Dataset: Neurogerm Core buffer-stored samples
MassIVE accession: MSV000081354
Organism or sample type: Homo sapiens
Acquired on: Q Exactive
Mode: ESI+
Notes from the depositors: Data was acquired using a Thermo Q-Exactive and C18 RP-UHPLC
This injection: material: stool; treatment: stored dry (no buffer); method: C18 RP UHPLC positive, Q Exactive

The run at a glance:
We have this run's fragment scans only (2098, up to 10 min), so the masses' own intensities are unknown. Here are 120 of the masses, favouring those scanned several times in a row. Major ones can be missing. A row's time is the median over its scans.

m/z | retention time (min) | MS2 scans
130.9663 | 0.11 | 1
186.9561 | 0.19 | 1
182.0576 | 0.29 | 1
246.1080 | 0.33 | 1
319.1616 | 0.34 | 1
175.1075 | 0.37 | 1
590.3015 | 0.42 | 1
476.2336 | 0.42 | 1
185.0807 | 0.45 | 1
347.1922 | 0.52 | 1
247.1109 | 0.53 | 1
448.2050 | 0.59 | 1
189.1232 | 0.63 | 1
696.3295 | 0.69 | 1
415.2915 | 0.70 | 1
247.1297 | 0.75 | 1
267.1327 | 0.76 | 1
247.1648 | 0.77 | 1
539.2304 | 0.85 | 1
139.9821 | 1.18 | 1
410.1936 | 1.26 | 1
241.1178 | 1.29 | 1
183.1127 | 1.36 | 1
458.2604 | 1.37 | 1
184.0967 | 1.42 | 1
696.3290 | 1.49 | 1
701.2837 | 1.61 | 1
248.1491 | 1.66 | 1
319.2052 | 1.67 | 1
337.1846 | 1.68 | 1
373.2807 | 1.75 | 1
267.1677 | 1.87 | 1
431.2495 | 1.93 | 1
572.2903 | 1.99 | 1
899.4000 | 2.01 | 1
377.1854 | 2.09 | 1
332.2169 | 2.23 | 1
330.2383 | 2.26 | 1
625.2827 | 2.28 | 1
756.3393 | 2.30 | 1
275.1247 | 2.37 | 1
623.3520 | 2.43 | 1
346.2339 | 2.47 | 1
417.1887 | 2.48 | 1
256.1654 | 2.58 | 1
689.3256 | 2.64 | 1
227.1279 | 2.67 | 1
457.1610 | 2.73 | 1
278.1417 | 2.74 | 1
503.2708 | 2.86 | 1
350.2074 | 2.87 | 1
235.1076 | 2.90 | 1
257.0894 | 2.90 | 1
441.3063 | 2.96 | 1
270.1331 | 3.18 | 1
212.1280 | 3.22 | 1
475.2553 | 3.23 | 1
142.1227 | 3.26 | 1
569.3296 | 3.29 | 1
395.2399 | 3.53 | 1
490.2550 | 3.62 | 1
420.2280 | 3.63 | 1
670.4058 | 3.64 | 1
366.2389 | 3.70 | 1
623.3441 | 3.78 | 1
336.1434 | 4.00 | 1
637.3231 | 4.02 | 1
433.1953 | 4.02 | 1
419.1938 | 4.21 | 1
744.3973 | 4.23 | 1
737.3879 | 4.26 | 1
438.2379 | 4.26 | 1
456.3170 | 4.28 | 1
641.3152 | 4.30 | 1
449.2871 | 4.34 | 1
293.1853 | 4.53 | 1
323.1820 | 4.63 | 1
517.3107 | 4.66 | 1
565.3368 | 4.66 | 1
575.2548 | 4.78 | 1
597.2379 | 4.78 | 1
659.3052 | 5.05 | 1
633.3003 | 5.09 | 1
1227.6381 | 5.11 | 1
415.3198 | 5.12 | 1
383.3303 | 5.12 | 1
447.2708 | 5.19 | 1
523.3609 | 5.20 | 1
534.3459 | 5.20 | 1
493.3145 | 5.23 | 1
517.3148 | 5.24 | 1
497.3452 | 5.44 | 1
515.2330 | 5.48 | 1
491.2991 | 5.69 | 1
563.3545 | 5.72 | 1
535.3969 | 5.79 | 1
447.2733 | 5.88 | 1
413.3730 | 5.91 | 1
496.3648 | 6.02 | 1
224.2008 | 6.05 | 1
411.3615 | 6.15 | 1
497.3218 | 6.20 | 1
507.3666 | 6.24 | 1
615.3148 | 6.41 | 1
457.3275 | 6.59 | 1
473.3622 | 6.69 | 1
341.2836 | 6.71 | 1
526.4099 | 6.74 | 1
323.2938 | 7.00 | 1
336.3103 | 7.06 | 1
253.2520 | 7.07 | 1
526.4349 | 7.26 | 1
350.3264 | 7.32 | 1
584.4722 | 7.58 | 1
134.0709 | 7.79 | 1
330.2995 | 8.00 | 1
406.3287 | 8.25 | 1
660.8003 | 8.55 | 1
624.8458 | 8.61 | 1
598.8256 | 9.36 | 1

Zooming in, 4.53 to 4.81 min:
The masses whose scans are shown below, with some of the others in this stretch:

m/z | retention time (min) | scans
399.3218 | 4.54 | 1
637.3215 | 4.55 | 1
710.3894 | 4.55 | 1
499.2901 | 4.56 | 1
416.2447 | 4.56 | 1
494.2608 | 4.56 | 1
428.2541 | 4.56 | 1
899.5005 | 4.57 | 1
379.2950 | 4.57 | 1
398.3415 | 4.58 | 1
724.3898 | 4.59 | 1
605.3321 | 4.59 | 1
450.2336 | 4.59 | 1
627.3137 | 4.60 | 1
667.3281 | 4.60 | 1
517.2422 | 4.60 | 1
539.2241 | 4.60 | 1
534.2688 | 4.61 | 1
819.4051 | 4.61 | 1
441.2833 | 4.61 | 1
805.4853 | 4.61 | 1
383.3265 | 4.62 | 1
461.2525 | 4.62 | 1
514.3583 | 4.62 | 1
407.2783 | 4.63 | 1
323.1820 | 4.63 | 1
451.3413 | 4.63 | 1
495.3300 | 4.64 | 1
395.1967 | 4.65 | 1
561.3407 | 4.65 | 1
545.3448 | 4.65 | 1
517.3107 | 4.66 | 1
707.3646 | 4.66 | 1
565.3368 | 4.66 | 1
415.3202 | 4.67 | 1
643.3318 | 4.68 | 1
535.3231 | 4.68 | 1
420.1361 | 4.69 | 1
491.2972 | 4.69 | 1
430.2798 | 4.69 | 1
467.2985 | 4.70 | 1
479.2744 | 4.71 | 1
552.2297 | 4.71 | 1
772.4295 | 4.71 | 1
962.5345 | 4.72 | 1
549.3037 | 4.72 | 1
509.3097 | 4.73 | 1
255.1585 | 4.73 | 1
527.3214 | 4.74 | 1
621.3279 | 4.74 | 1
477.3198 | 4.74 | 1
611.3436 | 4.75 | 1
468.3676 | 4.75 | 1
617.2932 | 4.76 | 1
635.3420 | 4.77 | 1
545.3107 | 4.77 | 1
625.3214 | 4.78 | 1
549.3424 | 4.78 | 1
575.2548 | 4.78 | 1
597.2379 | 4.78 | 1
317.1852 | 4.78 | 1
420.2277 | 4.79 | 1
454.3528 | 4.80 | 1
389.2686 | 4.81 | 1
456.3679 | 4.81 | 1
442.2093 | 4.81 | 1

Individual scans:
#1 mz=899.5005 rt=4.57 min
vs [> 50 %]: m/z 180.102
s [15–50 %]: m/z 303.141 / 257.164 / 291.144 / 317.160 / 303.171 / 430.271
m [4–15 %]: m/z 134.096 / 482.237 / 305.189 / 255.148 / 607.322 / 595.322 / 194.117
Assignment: Low-mass fragments fit 134.096 C9H12N+. Formula: undetermined. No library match.

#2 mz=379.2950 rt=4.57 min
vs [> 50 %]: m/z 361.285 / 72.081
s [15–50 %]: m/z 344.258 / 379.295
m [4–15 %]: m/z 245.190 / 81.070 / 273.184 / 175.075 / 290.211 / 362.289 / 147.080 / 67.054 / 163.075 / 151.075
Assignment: Ion formula C22H39N2O3+; adduct and structure open. Confidence 1.00.
Peak formulas, by exact mass: 67.054 C5H7+; 72.081 C4H10N+; 81.070 C6H9+; 147.080 C10H11O+; 151.075 C9H11O2+; 163.075 C10H11O2+; 175.075 C11H11O2+; 245.190 C17H25O+ (loss of C5H14N2O2); 290.211 C18H28NO2+ (loss of C4H11NO); 344.258 C22H34NO2+ (loss of H2O + NH3); 361.285 C22H37N2O2+ (loss of H2O); 379.295 C22H39N2O3+ (precursor)

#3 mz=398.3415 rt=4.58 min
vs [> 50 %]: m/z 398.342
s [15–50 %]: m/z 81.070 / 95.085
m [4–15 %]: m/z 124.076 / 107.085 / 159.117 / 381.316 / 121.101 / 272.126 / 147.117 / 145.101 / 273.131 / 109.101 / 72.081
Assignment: C27H44NO+; most likely C27H43NO as [M+H]+. No structure assigned. Confidence 0.85.
Chance of each structure for C27H43NO [M+H]+: Solanidine, CC1CCC2C(C)C3C(CC4C5CC=C6CC(O)CCC6(C)C5CCC43C)N2C1, p=14%; none of these, p=86%
Peak formulas, by exact mass: 72.081 C4H10N+; 81.070 C6H9+; 95.085 C7H11+; 107.085 C8H11+; 109.101 C8H13+; 121.101 C9H13+; 124.076 C7H10NO+; 145.101 C11H13+; 147.117 C11H15+; 159.117 C12H15+; 381.316 C27H41O+ (loss of NH3); 398.342 C27H44NO+ (precursor)

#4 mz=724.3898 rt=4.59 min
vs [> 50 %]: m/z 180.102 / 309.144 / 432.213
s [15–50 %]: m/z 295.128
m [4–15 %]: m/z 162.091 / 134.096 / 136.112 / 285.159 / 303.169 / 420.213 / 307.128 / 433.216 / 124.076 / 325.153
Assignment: Low-mass fragments fit 136.112 C9H14N+, 134.096 C9H12N+. Formula: undetermined. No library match.

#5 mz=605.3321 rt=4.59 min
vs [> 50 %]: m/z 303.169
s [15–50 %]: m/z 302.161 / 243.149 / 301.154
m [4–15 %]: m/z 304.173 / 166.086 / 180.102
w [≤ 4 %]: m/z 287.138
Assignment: Best ion formula, uncertain: C34H45N4O6+. Another ion of the same compound would help confirm this. Confidence 0.51.
Peak formulas, by exact mass: 166.086 C9H12NO2+; 180.102 C10H14NO2+; 243.149 C15H19N2O+; 301.154 C17H21N2O3+; 302.161 C14H24NO6+; 303.169 C17H23N2O3+

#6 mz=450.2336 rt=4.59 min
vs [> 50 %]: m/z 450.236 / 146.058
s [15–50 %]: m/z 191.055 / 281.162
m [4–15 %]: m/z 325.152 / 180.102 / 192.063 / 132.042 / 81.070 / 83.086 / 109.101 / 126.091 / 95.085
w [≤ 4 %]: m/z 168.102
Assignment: Low-mass fragments fit 109.101 C8H13+, 95.085 C7H11+, 83.086 C6H11+, 81.070 C6H9+. Formula: undetermined. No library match.

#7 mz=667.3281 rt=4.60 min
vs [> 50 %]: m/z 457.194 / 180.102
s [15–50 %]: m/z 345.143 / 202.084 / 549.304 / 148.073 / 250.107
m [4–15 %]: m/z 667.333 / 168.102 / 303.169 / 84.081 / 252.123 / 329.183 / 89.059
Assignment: Low-mass fragments fit 89.059 C4H9O2+, 84.081 C5H10N+. Formula: undetermined. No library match.

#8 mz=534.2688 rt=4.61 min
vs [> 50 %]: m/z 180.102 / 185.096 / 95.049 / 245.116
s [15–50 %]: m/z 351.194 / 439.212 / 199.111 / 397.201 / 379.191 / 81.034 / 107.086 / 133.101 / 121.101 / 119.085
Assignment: Ion formula C28H40NO9+; adduct and structure open. Confidence 0.93.
Peak formulas, by exact mass: 81.034 C5H5O+; 95.049 C6H7O+; 107.086 C8H11+; 119.085 C9H11+; 121.101 C9H13+; 133.101 C10H13+; 180.102 C10H14NO2+; 185.096 C13H13O+; 199.111 C14H15O+; 245.116 C15H17O3+; 351.194 C23H27O3+ (loss of C5H13NO6); 397.201 C24H29O5+ (loss of C4H11NO4); 439.212 C26H31O6+

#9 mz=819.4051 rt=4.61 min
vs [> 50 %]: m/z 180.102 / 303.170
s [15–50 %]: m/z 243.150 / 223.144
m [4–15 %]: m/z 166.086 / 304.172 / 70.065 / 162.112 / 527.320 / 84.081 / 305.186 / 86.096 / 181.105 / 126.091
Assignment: Low-mass fragments fit 86.096 C5H12N+, 84.081 C5H10N+, 70.065 C4H8N+. Formula: undetermined. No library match.

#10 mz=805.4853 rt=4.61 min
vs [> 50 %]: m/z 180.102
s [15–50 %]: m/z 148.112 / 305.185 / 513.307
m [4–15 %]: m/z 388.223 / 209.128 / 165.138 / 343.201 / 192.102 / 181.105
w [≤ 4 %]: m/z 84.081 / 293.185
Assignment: Low-mass fragments fit 165.138 C10H17N2+, 148.112 C10H14N+. Formula: undetermined. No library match.

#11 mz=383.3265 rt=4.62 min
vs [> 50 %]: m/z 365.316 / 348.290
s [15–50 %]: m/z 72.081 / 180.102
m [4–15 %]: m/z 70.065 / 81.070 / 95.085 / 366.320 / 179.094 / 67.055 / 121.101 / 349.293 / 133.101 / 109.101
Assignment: Ion formula C22H43N2O3+; adduct and structure open. Confidence 0.99.
Peak formulas, by exact mass: 67.055 C5H7+; 70.065 C4H8N+; 72.081 C4H10N+; 81.070 C6H9+; 95.085 C7H11+; 109.101 C8H13+; 121.101 C9H13+; 133.101 C10H13+; 180.102 C10H14NO2+; 348.290 C22H38NO2+ (loss of H2O + NH3); 365.316 C22H41N2O2+ (loss of H2O)

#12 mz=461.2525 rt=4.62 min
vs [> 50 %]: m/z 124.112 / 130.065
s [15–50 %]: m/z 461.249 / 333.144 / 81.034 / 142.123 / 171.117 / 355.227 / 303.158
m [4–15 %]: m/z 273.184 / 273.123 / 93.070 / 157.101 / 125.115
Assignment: Ion formula C26H37O7+; adduct and structure open. This scan alone may not settle the call. Some main peaks are unassigned, so the spectrum may be mixed.

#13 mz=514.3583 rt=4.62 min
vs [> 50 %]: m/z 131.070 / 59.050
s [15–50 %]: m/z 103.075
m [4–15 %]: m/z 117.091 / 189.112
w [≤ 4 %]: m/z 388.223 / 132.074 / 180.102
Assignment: C24H52NO10+; most likely C24H48O10 as [M+NH4]+. No structure assigned. Confidence 0.97.
Chance of each structure for C24H48O10 [M+NH4]+: CC(O)COC(C)COC(C)COC(C)COC(C)COC(C)COC(C)COC(C)C(=O)O (in silico), p=16%; CC(O)COC(C)COC(C)COC(C)C(=O)OC(C)COC(C)COC(C)COC(C)CO, p=8%; CC(O)COC(C)COC(C)COC(C)COC(C)COC(C)COC(C)COCCC(=O)O, p=4%; none of these, p=72%
Peak formulas, by exact mass: 59.050 C3H7O+; 103.075 C5H11O2+; 117.091 C6H13O2+; 131.070 C6H11O3+; 189.112 C9H17O4+

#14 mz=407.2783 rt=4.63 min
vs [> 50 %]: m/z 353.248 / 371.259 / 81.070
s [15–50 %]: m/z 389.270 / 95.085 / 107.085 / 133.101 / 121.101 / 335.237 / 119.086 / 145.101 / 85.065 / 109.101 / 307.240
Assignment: Mass differences fit 2 H2O to 371.259, 3 H2O to 353.248. Low-mass fragments fit 145.101 C11H13+, 133.101 C10H13+, 121.101 C9H13+, 119.086 C9H11+, 109.101 C8H13+, 107.085 C8H11+, 95.085 C7H11+, 81.070 C6H9+. Formula: undetermined. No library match.

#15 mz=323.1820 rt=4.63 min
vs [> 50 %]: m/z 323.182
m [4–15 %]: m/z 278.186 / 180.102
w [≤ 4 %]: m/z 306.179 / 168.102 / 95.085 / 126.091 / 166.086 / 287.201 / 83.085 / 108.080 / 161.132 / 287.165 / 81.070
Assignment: C16H28NaO5+; most likely C16H28O5 as [M+Na]+. No structure assigned. Another ion of the same compound would help confirm this. Confidence 0.89.
Peak formulas, by exact mass: 81.070 C6H9+; 83.085 C6H11+; 95.085 C7H11+; 161.132 C12H17+; 323.182 C16H28NaO5+ (precursor)

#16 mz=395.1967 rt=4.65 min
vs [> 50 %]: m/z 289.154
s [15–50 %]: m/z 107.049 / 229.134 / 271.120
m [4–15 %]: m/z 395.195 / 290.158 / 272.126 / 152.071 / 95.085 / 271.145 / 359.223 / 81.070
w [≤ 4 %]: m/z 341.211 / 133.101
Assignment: C23H27N2O4+; most likely C23H26N2O4 as [M+H]+. No structure assigned. Confidence 0.94.
Peak formulas, by exact mass: 81.070 C6H9+; 95.085 C7H11+; 107.049 C7H7O+; 152.071 C8H10NO2+; 229.134 C14H17N2O+ (loss of C9H10O3); 271.120 C16H17NO3+•; 271.145 C16H19N2O2+ (loss of C7H8O2); 289.154 C16H21N2O3+ (loss of C7H6O); 395.195 C23H27N2O4+ (precursor)

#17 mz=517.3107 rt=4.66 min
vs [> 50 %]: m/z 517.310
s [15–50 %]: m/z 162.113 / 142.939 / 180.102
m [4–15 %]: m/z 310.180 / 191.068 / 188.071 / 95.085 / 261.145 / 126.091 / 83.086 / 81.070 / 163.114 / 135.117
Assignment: Best ion formula, uncertain: C28H46NaO7+. This scan alone may not settle the call.

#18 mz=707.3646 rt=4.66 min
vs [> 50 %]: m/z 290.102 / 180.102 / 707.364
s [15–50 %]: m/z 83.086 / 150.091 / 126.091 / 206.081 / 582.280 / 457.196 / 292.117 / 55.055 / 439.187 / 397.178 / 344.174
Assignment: Low-mass fragments fit 83.086 C6H11+, 55.055 C4H7+. Formula: undetermined. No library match.

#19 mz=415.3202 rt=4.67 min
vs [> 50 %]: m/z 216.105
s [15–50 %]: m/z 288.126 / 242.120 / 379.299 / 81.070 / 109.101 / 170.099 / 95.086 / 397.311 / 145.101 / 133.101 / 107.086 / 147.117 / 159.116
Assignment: Ion formula C27H43O3+; adduct and structure open. Confidence 0.97. Class: Steroids and steroid derivatives.
Peak formulas, by exact mass: 81.070 C6H9+; 95.086 C7H11+; 107.086 C8H11+; 109.101 C8H13+; 133.101 C10H13+; 145.101 C11H13+; 147.117 C11H15+; 159.116 C12H15+; 379.299 C27H39O+ (loss of 2 H2O); 397.311 C27H41O2+ (loss of H2O)

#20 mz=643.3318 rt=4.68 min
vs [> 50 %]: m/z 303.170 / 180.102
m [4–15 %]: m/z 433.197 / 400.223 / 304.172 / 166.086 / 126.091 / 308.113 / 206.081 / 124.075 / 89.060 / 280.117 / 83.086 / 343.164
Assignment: Best ion formula, uncertain: C28H47N6O11+. The call may need more than this one scan. Confidence 0.64.
Peak formulas, by exact mass: 83.086 C6H11+; 89.060 C4H9O2+; 124.075 C7H10NO+; 126.091 C7H12NO+; 166.086 C9H12NO2+; 180.102 C10H14NO2+; 206.081 C11H12NO3+; 280.117 C14H18NO5+; 303.170 C17H23N2O3+; 400.223 C22H30N3O4+; 433.197 C22H29N2O7+

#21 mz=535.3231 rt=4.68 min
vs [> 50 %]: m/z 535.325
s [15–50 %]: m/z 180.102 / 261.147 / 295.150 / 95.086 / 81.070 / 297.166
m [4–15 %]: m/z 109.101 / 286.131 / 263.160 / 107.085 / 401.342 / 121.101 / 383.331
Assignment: Low-mass fragments fit 121.101 C9H13+, 109.101 C8H13+, 107.085 C8H11+, 95.086 C7H11+, 81.070 C6H9+. Formula: undetermined. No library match.

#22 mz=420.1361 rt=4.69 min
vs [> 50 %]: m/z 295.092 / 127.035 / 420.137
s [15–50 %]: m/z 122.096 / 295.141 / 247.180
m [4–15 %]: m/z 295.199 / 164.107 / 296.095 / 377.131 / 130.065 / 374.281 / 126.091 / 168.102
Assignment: [M+H]+ of C20H19F2N3O5, probably Dolutegravir, CC1CCOC2Cn3cc(C(=O)NCc4ccc(F)cc4F)c(=O)c(O)c3C(=O)N12. Confidence 0.82. Class: Pyridines and derivatives.
Chance of each structure for C20H19F2N3O5 [M+H]+: Dolutegravir, CC1CCOC2Cn3cc(C(=O)NCc4ccc(F)cc4F)c(=O)c(O)c3C(=O)N12, p=82%; COc1c2n(cc(C(=O)NCc3ccc(F)cc3F)c1=O)CC1OCC(C)N1C2=O, p=5%; none of these, p=13%
Peak formulas, by exact mass: 122.096 C8H12N+; 126.091 C7H12NO+; 130.065 C9H8N+; 164.107 C10H14NO+; 168.102 C9H14NO2+; 295.092 C19H13F2O+ (loss of CH7N3O4); 377.131 C19H19F2N2O4+ (loss of HNCO); 420.137 C20H20F2N3O5+ (precursor)

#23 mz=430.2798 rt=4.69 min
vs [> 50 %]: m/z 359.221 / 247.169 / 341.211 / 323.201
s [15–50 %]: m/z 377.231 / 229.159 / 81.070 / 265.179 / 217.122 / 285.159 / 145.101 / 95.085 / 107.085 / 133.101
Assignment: Low-mass fragments fit 145.101 C11H13+, 133.101 C10H13+, 107.085 C8H11+, 95.085 C7H11+, 81.070 C6H9+. Formula: undetermined. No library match.

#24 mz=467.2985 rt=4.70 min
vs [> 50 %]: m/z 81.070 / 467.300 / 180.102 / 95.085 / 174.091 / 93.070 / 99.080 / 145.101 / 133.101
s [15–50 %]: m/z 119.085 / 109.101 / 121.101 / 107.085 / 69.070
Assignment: Best ion formula, uncertain: C26H43O7+. Confidence 0.81.
Peak formulas, by exact mass: 69.070 C5H9+; 81.070 C6H9+; 93.070 C7H9+; 95.085 C7H11+; 99.080 C6H11O+; 107.085 C8H11+; 109.101 C8H13+; 119.085 C9H11+; 121.101 C9H13+; 133.101 C10H13+; 145.101 C11H13+; 467.300 C26H43O7+ (precursor)

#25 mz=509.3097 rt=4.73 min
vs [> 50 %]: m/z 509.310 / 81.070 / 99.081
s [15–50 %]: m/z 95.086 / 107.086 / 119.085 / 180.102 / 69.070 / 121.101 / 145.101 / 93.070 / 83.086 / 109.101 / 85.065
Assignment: Ion formula C28H45O8+; adduct and structure open. Confidence 0.92.
Peak formulas, by exact mass: 69.070 C5H9+; 81.070 C6H9+; 83.086 C6H11+; 85.065 C5H9O+; 93.070 C7H9+; 95.086 C7H11+; 99.081 C6H11O+; 107.086 C8H11+; 109.101 C8H13+; 119.085 C9H11+; 121.101 C9H13+; 145.101 C11H13+; 509.310 C28H45O8+ (precursor)

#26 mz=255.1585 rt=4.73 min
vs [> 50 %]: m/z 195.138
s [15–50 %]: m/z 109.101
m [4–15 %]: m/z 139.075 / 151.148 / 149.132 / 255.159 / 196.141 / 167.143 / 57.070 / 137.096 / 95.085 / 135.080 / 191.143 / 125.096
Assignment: C14H23O4+; most likely C14H22O4 as [M+H]+. No structure assigned. Confidence 0.91.
Peak formulas, by exact mass: 57.070 C4H9+ (loss of C10H14O4); 95.085 C7H11+ (loss of C7H12O4); 109.101 C8H13+ (loss of C6H10O4); 125.096 C8H13O+ (loss of C6H10O3); 135.080 C9H11O+ (loss of C5H12O3); 137.096 C9H13O+ (loss of C5H10O3); 139.075 C8H11O2+ (loss of C6H12O2); 149.132 C11H17+ (loss of C3H6O4); 151.148 C11H19+ (loss of C3H4O4); 167.143 C11H19O+ (loss of C3H4O3); 191.143 C13H19O+ (loss of CH2O2 + H2O); 195.138 C12H19O2+ (loss of C2H4O2); 255.159 C14H23O4+ (precursor)

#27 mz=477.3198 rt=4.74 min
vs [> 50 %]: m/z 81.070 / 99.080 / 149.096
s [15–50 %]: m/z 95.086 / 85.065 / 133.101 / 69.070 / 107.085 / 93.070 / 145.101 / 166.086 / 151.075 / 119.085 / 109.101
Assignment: Ion formula C28H45O6+; adduct and structure open. Confidence 1.00. Class: Prenol lipids.
Peak formulas, by exact mass: 69.070 C5H9+; 81.070 C6H9+; 85.065 C5H9O+; 93.070 C7H9+; 95.086 C7H11+; 99.080 C6H11O+; 107.085 C8H11+; 109.101 C8H13+; 119.085 C9H11+; 133.101 C10H13+; 145.101 C11H13+; 149.096 C10H13O+; 151.075 C9H11O2+

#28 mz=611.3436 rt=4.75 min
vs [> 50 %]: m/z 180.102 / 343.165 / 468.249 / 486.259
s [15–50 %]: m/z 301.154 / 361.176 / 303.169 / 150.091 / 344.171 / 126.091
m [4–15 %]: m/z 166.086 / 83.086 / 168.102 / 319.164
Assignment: C33H47N4O7+; most likely C33H46N4O7 as [M+H]+. No structure assigned. Confidence 0.96. Class: Tetrapyrroles and derivatives.
Peak formulas, by exact mass: 83.086 C6H11+; 126.091 C7H12NO+; 150.091 C9H12NO+; 166.086 C9H12NO2+; 168.102 C9H14NO2+; 180.102 C10H14NO2+; 301.154 C17H21N2O3+; 303.169 C17H23N2O3+; 319.164 C17H23N2O4+; 343.165 C19H23N2O4+; 361.176 C19H25N2O5+; 468.249 C26H34N3O5+ (loss of C7H13NO2); 486.259 C26H36N3O6+ (loss of C7H11NO)

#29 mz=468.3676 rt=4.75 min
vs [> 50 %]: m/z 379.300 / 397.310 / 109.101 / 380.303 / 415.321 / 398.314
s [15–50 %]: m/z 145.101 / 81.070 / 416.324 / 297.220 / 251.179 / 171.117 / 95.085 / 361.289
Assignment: C27H50NO5+; most likely C27H46O5 as [M+NH4]+. No structure assigned. Confidence 0.94. Class: Steroids and steroid derivatives.
Peak formulas, by exact mass: 81.070 C6H9+; 95.085 C7H11+; 109.101 C8H13+; 145.101 C11H13+; 171.117 C13H15+; 251.179 C19H23+; 379.300 C27H39O+; 397.310 C27H41O2+; 415.321 C27H43O3+ (loss of 2 H2O + NH3)

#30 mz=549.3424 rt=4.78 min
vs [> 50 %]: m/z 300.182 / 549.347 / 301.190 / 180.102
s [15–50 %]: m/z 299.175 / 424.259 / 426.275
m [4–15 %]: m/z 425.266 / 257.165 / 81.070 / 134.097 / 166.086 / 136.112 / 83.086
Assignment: C32H45N4O4+; most likely C32H44N4O4 as [M+H]+. No structure assigned. Confidence 0.70. Class: Tetrapyrroles and derivatives.
Peak formulas, by exact mass: 81.070 C6H9+; 83.086 C6H11+; 134.097 C9H12N+; 136.112 C9H14N+; 166.086 C9H12NO2+; 180.102 C10H14NO2+; 257.165 C16H21N2O+; 299.175 C18H23N2O2+; 300.182 C18H24N2O2+•; 301.190 C18H25N2O2+; 424.259 C25H34N3O3+ (loss of C7H11NO); 426.275 C25H36N3O3+ (loss of C7H9NO); 549.347 C32H45N4O4+ (precursor)

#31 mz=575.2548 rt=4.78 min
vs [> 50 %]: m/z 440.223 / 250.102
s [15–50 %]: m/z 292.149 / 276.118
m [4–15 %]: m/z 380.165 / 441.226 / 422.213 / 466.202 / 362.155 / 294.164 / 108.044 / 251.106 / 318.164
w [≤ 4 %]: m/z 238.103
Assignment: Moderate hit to para-Hydroxyatorvastatin, CC(C)c1c(C(=O)Nc2ccc(O)cc2)c(-c2ccccc2)c(-c2ccc(F)cc2)n1CCC(O)CC(O)CC(=O)O; C33H35FN2O6 as [M+H]+. The formula is firmer than the structure. The spectrum does not separate it from ortho-Hydroxyatorvastatin (CC(C)c1c(C(=O)Nc2ccccc2O)c(-c2ccccc2)c(-c2ccc(F)cc2)n1CCC(O)CC(O)CC(=O)O).
Peak formulas, by exact mass: 250.102 C17H13FN+; 276.118 C19H15FN+; 292.149 C20H19FN+; 294.164 C20H21FN+

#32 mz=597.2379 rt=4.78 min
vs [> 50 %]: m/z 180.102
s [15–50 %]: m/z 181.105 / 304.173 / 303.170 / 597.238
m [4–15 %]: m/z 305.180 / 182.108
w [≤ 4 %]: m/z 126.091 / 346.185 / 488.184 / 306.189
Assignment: Comes out with scan 31, and the two masses fit one molecule, C33H35FN2O6, as [M+H]+ there and [M+Na]+ here. [M+Na]+ of C33H35FN2O6, probably para-Hydroxyatorvastatin, CC(C)c1c(C(=O)Nc2ccc(O)cc2)c(-c2ccccc2)c(-c2ccc(F)cc2)n1CCC(O)CC(O)CC(=O)O. Confidence 0.78. Class: Pyrroles. Another ion of the same compound would help confirm this.

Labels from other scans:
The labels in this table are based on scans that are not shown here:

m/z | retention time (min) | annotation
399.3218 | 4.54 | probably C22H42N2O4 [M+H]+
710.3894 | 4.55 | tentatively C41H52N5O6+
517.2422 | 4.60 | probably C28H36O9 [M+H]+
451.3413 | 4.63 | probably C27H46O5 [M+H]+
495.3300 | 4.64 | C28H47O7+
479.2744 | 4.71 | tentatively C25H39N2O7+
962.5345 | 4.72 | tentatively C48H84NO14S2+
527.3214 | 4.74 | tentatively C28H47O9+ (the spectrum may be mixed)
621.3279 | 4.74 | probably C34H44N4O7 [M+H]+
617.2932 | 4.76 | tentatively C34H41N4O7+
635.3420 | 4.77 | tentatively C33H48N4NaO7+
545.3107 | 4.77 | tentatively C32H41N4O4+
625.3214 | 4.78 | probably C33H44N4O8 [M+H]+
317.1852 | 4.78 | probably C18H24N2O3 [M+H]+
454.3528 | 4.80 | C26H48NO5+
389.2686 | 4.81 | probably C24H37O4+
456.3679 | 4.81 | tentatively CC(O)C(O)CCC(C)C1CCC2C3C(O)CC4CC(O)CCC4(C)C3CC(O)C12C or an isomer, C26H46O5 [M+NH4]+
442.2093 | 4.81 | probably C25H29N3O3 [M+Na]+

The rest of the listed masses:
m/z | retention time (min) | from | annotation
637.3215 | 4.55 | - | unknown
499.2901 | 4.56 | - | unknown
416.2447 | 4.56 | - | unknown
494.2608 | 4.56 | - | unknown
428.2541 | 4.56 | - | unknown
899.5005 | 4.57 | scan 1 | unknown
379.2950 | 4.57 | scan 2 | C22H39N2O3+
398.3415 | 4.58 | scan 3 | probably C27H43NO [M+H]+
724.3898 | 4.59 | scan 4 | unknown
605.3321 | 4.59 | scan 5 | tentatively C34H45N4O6+
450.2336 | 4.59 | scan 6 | unknown
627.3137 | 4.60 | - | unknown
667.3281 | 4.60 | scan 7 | unknown
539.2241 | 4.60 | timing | probably [M+Na]+ of the molecule that gives 517.2422 (C28H36O9)
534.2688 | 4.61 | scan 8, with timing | probably [M+NH4]+ of the molecule that gives 517.2422 (C28H36O9)
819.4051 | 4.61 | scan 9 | unknown
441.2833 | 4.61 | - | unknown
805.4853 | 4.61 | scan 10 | unknown
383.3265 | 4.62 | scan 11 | C22H43N2O3+
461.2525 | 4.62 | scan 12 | probably C26H37O7+ (the spectrum may be mixed)
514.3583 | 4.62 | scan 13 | probably C24H48O10 [M+NH4]+
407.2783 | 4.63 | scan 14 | unknown
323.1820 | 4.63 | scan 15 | probably C16H28O5 [M+Na]+
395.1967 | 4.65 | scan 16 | probably C23H26N2O4 [M+H]+
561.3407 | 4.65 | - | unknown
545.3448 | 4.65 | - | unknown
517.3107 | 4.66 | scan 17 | tentatively C28H46NaO7+
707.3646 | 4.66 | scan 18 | unknown
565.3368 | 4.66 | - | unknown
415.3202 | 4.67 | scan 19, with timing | probably [M+H-2H2O]+ of the molecule that gives 468.3676 (C27H46O5)
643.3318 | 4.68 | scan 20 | tentatively C28H47N6O11+
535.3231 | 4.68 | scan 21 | unknown
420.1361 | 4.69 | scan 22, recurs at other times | likely Dolutegravir, C20H19F2N3O5 [M+H]+ (perhaps background, or a peak's tail)
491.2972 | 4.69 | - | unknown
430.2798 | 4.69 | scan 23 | unknown
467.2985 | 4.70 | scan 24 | tentatively C26H43O7+
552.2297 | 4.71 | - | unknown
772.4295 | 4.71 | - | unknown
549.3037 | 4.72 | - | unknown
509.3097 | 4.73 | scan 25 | C28H45O8+
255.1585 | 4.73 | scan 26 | probably C14H22O4 [M+H]+
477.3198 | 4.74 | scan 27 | C28H45O6+
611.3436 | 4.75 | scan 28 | probably C33H46N4O7 [M+H]+
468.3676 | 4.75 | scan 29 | probably C27H46O5 [M+NH4]+
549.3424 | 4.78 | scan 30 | probably C32H44N4O4 [M+H]+
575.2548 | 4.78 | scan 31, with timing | probably [M+H]+ of the molecule that gives 597.2379 (likely para-Hydroxyatorvastatin)
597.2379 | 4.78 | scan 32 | likely para-Hydroxyatorvastatin, C33H35FN2O6 [M+Na]+
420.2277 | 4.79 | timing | probably [M+H]+ of the molecule that gives 442.2093 (C25H29N3O3)

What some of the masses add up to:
- At 4.60 min, 3 masses probably come from one molecule, C28H36O9: 517.2422 [M+H]+, 539.2241 [M+Na]+ and 534.2688 [M+NH4]+.
- At 4.75 min, 2 masses probably come from one molecule, C27H46O5: 468.3676 [M+NH4]+ and 415.3202 [M+H-2H2O]+.
- At 4.78 min, 2 masses probably come from one molecule, likely para-Hydroxyatorvastatin (C33H35FN2O6): 597.2379 [M+Na]+ and 575.2548 [M+H]+.
- At 4.81 min, 2 masses probably come from one molecule, C25H29N3O3: 442.2093 [M+Na]+ and 420.2277 [M+H]+.